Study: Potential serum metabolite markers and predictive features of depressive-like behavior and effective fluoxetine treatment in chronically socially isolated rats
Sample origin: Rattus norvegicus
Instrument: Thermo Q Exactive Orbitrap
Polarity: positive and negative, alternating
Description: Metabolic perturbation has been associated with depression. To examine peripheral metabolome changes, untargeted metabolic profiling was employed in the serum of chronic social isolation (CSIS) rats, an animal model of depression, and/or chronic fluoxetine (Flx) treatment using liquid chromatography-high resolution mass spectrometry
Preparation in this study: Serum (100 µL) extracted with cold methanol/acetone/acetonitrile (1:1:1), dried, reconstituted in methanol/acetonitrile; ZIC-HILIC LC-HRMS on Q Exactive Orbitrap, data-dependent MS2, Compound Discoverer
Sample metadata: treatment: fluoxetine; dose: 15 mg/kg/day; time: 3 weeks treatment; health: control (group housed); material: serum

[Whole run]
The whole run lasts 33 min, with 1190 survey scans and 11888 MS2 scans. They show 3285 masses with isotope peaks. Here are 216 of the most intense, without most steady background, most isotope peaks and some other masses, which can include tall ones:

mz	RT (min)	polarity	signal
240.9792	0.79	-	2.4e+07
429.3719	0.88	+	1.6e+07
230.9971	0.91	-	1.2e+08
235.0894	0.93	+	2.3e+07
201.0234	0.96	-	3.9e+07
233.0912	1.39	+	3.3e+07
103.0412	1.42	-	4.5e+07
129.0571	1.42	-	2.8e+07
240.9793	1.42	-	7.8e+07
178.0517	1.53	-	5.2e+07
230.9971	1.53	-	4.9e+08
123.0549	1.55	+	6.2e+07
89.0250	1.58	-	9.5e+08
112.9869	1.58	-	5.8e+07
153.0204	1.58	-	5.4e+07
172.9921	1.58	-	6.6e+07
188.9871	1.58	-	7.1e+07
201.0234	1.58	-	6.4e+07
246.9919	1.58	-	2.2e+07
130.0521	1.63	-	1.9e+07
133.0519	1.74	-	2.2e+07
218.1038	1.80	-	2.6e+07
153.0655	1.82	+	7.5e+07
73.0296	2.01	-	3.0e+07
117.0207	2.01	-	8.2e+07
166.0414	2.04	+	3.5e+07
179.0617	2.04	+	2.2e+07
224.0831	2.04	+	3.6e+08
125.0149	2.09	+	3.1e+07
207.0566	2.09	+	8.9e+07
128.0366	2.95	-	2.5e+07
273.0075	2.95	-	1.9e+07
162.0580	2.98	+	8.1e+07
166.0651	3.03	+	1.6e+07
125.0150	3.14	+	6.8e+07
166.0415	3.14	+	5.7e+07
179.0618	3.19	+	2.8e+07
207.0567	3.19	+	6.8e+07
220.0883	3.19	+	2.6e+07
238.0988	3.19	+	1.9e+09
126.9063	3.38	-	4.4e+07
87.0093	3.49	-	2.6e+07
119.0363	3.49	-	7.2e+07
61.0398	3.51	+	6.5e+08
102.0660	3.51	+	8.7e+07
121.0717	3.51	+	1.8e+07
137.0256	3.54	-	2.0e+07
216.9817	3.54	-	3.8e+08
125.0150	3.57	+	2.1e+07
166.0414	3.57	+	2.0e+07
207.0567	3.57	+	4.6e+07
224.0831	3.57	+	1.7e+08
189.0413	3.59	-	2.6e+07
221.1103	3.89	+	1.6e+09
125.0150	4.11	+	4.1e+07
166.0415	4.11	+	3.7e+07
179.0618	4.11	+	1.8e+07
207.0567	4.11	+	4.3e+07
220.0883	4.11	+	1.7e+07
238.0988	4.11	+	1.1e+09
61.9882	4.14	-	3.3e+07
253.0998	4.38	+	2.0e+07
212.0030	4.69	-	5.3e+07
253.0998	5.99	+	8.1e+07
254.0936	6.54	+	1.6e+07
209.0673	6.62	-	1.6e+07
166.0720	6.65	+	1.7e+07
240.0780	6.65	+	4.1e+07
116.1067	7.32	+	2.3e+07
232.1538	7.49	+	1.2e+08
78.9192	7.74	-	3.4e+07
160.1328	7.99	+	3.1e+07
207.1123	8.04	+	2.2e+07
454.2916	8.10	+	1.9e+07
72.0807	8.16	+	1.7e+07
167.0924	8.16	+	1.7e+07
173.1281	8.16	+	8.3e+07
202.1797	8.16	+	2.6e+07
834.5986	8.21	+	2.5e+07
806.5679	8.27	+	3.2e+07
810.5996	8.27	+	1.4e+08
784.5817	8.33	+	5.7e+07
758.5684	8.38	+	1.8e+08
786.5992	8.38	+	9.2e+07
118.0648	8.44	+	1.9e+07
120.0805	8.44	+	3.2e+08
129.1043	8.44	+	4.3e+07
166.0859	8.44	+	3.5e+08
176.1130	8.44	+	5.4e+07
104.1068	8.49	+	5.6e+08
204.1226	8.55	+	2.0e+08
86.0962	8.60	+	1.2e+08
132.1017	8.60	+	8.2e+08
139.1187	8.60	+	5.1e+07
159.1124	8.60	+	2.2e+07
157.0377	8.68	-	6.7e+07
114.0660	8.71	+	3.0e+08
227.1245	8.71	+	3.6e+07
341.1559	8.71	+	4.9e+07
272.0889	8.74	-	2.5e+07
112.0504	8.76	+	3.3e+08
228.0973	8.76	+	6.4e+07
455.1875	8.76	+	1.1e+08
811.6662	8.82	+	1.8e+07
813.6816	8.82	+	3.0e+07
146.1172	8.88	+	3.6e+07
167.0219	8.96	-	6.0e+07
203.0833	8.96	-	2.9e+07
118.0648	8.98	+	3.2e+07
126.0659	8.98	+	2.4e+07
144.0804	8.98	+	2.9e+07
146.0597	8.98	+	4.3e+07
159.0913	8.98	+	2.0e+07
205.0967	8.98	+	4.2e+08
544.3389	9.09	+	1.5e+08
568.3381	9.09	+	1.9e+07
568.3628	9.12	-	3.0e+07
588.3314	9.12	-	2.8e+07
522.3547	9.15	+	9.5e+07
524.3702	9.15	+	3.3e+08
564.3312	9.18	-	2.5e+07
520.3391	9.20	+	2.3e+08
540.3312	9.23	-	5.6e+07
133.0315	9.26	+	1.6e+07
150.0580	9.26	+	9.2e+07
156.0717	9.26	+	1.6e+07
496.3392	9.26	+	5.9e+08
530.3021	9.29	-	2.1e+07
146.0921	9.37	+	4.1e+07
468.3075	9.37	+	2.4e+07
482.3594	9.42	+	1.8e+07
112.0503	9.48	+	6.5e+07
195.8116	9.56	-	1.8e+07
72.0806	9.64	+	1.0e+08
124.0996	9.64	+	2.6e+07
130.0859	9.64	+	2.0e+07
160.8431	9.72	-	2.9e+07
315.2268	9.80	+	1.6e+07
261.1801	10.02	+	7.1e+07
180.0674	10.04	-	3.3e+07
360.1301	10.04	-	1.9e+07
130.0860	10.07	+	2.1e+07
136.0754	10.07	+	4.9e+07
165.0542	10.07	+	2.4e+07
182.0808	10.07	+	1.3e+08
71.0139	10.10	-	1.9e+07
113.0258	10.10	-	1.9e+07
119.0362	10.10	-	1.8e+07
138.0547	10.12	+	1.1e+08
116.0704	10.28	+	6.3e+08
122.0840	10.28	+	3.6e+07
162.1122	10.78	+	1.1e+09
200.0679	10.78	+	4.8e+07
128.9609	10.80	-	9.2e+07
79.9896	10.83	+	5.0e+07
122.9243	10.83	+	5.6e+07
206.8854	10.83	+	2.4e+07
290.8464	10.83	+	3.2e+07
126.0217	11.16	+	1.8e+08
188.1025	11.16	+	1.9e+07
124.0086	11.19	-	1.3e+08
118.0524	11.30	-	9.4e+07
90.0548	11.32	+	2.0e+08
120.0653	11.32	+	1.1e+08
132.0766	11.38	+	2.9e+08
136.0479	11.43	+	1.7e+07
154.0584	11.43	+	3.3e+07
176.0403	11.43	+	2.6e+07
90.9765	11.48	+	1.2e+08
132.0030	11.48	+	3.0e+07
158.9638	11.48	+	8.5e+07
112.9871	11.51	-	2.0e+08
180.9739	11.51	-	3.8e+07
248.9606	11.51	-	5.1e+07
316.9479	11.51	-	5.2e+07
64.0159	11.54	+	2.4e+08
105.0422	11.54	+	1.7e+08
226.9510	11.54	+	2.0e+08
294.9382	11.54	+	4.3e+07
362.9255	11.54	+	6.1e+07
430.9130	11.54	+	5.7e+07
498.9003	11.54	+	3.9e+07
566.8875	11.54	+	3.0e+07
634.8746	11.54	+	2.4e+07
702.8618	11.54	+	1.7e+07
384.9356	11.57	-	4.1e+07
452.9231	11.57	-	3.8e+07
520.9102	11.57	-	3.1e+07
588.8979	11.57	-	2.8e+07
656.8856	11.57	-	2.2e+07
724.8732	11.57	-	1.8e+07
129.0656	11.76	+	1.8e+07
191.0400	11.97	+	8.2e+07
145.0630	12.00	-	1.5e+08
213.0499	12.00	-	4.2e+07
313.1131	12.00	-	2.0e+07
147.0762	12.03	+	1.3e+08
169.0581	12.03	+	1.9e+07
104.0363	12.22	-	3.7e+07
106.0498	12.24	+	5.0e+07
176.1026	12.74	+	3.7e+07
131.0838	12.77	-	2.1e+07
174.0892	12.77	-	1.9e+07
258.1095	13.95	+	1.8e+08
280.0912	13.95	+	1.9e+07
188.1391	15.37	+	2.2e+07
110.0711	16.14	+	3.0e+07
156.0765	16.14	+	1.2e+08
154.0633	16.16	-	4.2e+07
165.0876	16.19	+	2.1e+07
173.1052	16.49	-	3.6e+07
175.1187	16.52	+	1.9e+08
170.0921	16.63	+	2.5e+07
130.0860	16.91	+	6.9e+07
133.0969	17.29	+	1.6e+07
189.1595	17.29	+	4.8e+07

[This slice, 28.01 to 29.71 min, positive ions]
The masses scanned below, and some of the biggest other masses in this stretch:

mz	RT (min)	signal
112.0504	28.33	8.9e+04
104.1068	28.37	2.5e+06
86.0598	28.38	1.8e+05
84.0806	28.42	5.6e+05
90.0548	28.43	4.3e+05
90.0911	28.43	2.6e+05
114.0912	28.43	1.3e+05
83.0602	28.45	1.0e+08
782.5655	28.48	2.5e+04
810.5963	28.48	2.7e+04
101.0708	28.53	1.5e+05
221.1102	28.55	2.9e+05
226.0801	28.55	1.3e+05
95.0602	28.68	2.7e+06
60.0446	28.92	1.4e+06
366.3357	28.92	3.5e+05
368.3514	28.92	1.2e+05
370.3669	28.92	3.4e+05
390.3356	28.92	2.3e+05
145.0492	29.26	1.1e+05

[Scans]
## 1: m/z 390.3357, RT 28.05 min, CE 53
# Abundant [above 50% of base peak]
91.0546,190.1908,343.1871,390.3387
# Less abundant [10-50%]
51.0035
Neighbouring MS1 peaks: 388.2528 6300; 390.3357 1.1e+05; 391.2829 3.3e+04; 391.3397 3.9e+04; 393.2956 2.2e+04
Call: Ion formula probably C25H44NO2+.

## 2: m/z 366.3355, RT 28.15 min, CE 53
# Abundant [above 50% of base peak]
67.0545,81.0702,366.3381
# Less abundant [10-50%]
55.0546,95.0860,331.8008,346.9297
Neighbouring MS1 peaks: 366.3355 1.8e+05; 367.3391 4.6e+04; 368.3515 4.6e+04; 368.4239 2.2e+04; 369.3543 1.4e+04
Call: Ion formula C23H44NO2+; adduct and structure open.
Peaks: 55.0546 C4H7+ | 67.0545 C5H7+ | 81.0702 C6H9+ | 95.0860 C7H11+ | 366.3381 C23H44NO2+ precursor

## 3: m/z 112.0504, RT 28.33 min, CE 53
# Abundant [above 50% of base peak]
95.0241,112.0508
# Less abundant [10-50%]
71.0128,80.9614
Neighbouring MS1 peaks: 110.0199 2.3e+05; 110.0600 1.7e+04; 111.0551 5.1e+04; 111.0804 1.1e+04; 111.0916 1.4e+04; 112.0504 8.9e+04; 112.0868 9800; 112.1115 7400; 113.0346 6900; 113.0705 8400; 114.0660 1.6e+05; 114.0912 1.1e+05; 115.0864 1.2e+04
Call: Likely formula C4H5N3O ([M+H]+, ion C4H6N3O+).
Structure candidates for C4H5N3O [M+H]+, most likely first: Cytosine, N=c1ccnc(O)[nH]1, p=0.27 | not listed, p=0.73
Peaks: 95.0241 C4H3N2O+ (loss of NH3) | 112.0508 C4H6N3O+ precursor

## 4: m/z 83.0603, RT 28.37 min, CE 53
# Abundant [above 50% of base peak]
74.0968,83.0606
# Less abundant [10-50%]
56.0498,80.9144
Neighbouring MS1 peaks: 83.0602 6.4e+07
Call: Ion formula probably C4H7N2+.

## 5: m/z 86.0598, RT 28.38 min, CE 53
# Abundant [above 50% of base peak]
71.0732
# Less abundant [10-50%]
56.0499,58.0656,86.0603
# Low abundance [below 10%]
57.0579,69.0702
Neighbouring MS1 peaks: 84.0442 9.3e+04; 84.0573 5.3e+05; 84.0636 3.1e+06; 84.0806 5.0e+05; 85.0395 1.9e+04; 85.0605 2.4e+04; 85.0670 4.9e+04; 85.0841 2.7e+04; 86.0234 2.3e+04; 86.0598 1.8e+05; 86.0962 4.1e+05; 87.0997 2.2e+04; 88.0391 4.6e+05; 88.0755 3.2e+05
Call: Likely formula C4H7NO ([M+H]+, ion C4H8NO+). The spectrum may be mixed.

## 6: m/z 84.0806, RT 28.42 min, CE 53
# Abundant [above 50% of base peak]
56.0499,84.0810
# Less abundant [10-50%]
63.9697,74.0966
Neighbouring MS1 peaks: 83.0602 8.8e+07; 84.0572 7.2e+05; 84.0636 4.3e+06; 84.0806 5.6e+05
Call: Likely formula C5H9N ([M+H]+, ion C5H10N+). The spectrum may be mixed.
Structure candidates for C5H9N [M+H]+, most likely first: Pentanenitrile, CCCCC#N, p=0.33 | 2-Methylbutyronitrile, CCC(C)C#N, p=0.06 | 1-methyl-1-azaspiro[2.2]pentane, CN1CC12CC2, p=0.03 | not listed, p=0.58
Peaks: 56.0499 C3H6N+ (loss of C2H4) | 84.0810 C5H10N+ precursor

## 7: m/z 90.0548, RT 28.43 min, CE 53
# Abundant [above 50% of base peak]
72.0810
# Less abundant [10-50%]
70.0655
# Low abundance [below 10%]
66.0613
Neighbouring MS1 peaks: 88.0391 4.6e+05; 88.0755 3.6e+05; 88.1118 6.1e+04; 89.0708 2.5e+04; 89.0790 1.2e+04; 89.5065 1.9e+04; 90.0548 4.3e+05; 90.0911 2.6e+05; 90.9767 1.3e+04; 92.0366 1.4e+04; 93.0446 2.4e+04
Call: Ion formula C3H8NO2+; adduct and structure open. Some main peaks are unassigned, so the spectrum may be mixed.

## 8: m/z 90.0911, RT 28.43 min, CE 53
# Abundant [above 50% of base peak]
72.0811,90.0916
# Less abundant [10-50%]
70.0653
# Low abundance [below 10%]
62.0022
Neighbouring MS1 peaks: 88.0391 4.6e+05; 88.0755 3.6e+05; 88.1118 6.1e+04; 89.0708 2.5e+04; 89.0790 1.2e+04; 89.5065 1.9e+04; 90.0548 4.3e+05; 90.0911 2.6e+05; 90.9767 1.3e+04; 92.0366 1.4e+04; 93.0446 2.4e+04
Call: Likely formula C4H11NO ([M+H]+, ion C4H12NO+). The spectrum may be mixed.
Structure candidates for C4H11NO [M+H]+, most likely first: Dimethylethanolamine, CN(C)CCO, p=0.41 | 2-(ethylamino)ethanol, CCNCCO, p=0.10 | propan-2-yloxymethanamine, CC(C)OCN, p=0.03 | not listed, p=0.46
Peaks: 72.0811 C4H10N+ (loss of H2O) | 90.0916 C4H12NO+ precursor

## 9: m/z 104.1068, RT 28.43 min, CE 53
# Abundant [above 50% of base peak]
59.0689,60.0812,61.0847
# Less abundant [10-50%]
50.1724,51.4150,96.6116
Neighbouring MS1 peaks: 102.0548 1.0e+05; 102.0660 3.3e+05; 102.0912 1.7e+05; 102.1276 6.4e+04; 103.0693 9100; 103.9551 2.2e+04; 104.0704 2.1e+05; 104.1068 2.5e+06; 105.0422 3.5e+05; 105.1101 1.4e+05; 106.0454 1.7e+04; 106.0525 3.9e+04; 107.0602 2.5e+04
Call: Ion formula C5H14NO+; adduct and structure open. Some main peaks are unassigned, so the spectrum may be mixed.

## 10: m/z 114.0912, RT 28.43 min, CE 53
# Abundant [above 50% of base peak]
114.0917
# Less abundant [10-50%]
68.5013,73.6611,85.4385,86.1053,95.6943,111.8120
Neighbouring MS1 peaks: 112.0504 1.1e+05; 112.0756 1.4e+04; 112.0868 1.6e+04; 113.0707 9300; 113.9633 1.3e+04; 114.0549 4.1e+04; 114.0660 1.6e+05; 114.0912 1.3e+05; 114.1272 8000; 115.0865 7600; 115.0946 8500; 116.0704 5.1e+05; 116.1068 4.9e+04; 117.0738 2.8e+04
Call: Ion formula probably C6H12NO+. A better scan would help confirm this. The spectrum may be mixed.

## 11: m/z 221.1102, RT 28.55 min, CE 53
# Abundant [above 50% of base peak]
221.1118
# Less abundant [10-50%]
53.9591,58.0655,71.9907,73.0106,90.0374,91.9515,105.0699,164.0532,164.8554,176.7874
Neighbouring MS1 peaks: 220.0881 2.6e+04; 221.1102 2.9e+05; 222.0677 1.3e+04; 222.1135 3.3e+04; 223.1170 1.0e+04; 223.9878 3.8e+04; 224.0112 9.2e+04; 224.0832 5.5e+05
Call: Tentatively Xylazine, Cc1cccc(C)c1NC1=NCCCS1 (C12H16N2S, [M+H]+). Likely class: Benzene and substituted derivatives.
Structure candidates for C12H16N2S [M+H]+, most likely first: Xylazine, Cc1cccc(C)c1NC1=NCCCS1, p=0.64 | not listed, p=0.36
Peaks: 58.0655 C3H8N+ | 71.9907 C2H2NS+ | 73.0106 C3H5S+ | 90.0374 C3H8NS+ | 105.0699 C8H9+ | 164.0532 C9H10NS+ (loss of C3H7N) | 221.1118 C12H17N2S+ precursor

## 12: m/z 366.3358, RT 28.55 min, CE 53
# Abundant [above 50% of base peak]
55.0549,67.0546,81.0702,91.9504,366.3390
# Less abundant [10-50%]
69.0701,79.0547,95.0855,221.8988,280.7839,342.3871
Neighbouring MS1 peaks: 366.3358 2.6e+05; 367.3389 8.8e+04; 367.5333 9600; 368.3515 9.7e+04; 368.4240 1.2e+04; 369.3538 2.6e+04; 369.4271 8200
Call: Ion formula C23H44NO2+; adduct and structure open.
Peaks: 55.0549 C4H7+ | 67.0546 C5H7+ | 69.0701 C5H9+ | 79.0547 C6H7+ | 81.0702 C6H9+ | 95.0855 C7H11+ | 366.3390 C23H44NO2+ precursor

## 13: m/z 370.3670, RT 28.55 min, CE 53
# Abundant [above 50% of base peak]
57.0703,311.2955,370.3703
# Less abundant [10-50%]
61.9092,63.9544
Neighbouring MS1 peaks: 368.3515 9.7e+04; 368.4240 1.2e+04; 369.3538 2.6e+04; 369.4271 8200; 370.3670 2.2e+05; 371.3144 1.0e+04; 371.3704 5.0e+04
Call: Ion formula C23H48NO2+; adduct and structure open.
Peaks: 57.0703 C4H9+ | 311.2955 C20H39O2+ (loss of C3H9N) | 370.3703 C23H48NO2+ precursor

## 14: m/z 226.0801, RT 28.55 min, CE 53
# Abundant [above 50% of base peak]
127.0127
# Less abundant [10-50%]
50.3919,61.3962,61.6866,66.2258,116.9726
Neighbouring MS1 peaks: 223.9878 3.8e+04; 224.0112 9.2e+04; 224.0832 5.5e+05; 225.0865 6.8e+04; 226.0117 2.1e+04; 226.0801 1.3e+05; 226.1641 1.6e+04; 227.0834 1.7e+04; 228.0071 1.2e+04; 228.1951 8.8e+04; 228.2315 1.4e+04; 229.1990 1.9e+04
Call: Ion formula C12H15ClNO+; adduct and structure open. What was isolated is the M+2 isotope of that ion.

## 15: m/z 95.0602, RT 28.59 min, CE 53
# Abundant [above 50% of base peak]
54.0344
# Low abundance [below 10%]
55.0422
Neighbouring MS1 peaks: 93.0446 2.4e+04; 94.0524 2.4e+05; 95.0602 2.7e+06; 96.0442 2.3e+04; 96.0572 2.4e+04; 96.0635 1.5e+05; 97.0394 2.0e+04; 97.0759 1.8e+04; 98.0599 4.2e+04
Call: Ion formula C5H7N2+; adduct and structure open.
Peaks: 54.0344 C3H4N+ (loss of C2H3N)

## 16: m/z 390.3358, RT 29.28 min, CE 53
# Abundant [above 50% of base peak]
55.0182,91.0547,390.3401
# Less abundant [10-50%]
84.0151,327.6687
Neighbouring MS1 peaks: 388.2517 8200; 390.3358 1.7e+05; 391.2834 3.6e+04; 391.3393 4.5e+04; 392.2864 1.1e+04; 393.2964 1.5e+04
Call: Ion formula C25H44NO2+; adduct and structure open.
Peaks: 55.0182 C3H3O+ | 91.0547 C7H7+ | 390.3401 C25H44NO2+ precursor

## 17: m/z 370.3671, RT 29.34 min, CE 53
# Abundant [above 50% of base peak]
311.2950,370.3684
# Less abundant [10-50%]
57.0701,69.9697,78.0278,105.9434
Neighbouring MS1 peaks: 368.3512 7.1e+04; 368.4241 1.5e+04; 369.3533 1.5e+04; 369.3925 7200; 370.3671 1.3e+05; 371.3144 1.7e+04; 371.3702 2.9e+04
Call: Ion formula C23H48NO2+; adduct and structure open.
Peaks: 57.0701 C4H9+ | 311.2950 C20H39O2+ (loss of C3H9N) | 370.3684 C23H48NO2+ precursor

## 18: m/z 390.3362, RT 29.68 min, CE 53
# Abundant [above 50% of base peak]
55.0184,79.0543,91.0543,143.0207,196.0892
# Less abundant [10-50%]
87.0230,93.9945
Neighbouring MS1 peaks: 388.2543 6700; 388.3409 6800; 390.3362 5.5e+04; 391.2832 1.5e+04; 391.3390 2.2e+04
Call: Ion formula probably C25H44NO2+.
Peaks: 55.0184 C3H3O+ | 79.0543 C6H7+ | 91.0543 C7H7+

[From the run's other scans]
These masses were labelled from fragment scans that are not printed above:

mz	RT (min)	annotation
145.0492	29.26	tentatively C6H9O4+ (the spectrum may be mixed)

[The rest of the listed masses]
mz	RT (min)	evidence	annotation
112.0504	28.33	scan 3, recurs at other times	probably C4H5N3O [M+H]+ (perhaps background, or a peak's tail)
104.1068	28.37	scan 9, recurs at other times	probably C5H14NO+ (the spectrum may be mixed) (perhaps background, or a peak's tail)
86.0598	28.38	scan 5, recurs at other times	probably C4H7NO [M+H]+ (the spectrum may be mixed) (perhaps background, or a peak's tail)
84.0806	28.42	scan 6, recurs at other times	probably C5H9N [M+H]+ (the spectrum may be mixed) (perhaps background, or a peak's tail)
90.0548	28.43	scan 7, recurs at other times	probably C3H8NO2+ (the spectrum may be mixed) (perhaps background, or a peak's tail)
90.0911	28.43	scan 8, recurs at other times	probably C4H11NO [M+H]+ (the spectrum may be mixed) (perhaps background, or a peak's tail)
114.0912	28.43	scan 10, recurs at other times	tentatively C6H12NO+ (the spectrum may be mixed) (perhaps background, or a peak's tail)
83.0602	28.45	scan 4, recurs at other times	tentatively C4H7N2+ (perhaps background, or a peak's tail)
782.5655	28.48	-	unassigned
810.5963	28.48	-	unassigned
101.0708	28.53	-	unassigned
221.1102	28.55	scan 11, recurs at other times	tentatively Xylazine, C12H16N2S [M+H]+ (perhaps background, or a peak's tail)
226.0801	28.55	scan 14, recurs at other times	perhaps an isotope peak of C12H15ClNO+ (perhaps background, or a peak's tail)
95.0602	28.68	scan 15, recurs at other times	C5H7N2+ (perhaps background, or a peak's tail)
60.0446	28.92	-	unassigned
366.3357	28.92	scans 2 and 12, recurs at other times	C23H44NO2+ (perhaps background, or a peak's tail)
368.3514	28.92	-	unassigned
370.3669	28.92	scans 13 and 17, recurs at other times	C23H48NO2+ (perhaps background, or a peak's tail)
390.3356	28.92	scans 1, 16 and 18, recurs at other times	tentatively C25H44NO2+ (perhaps background, or a peak's tail)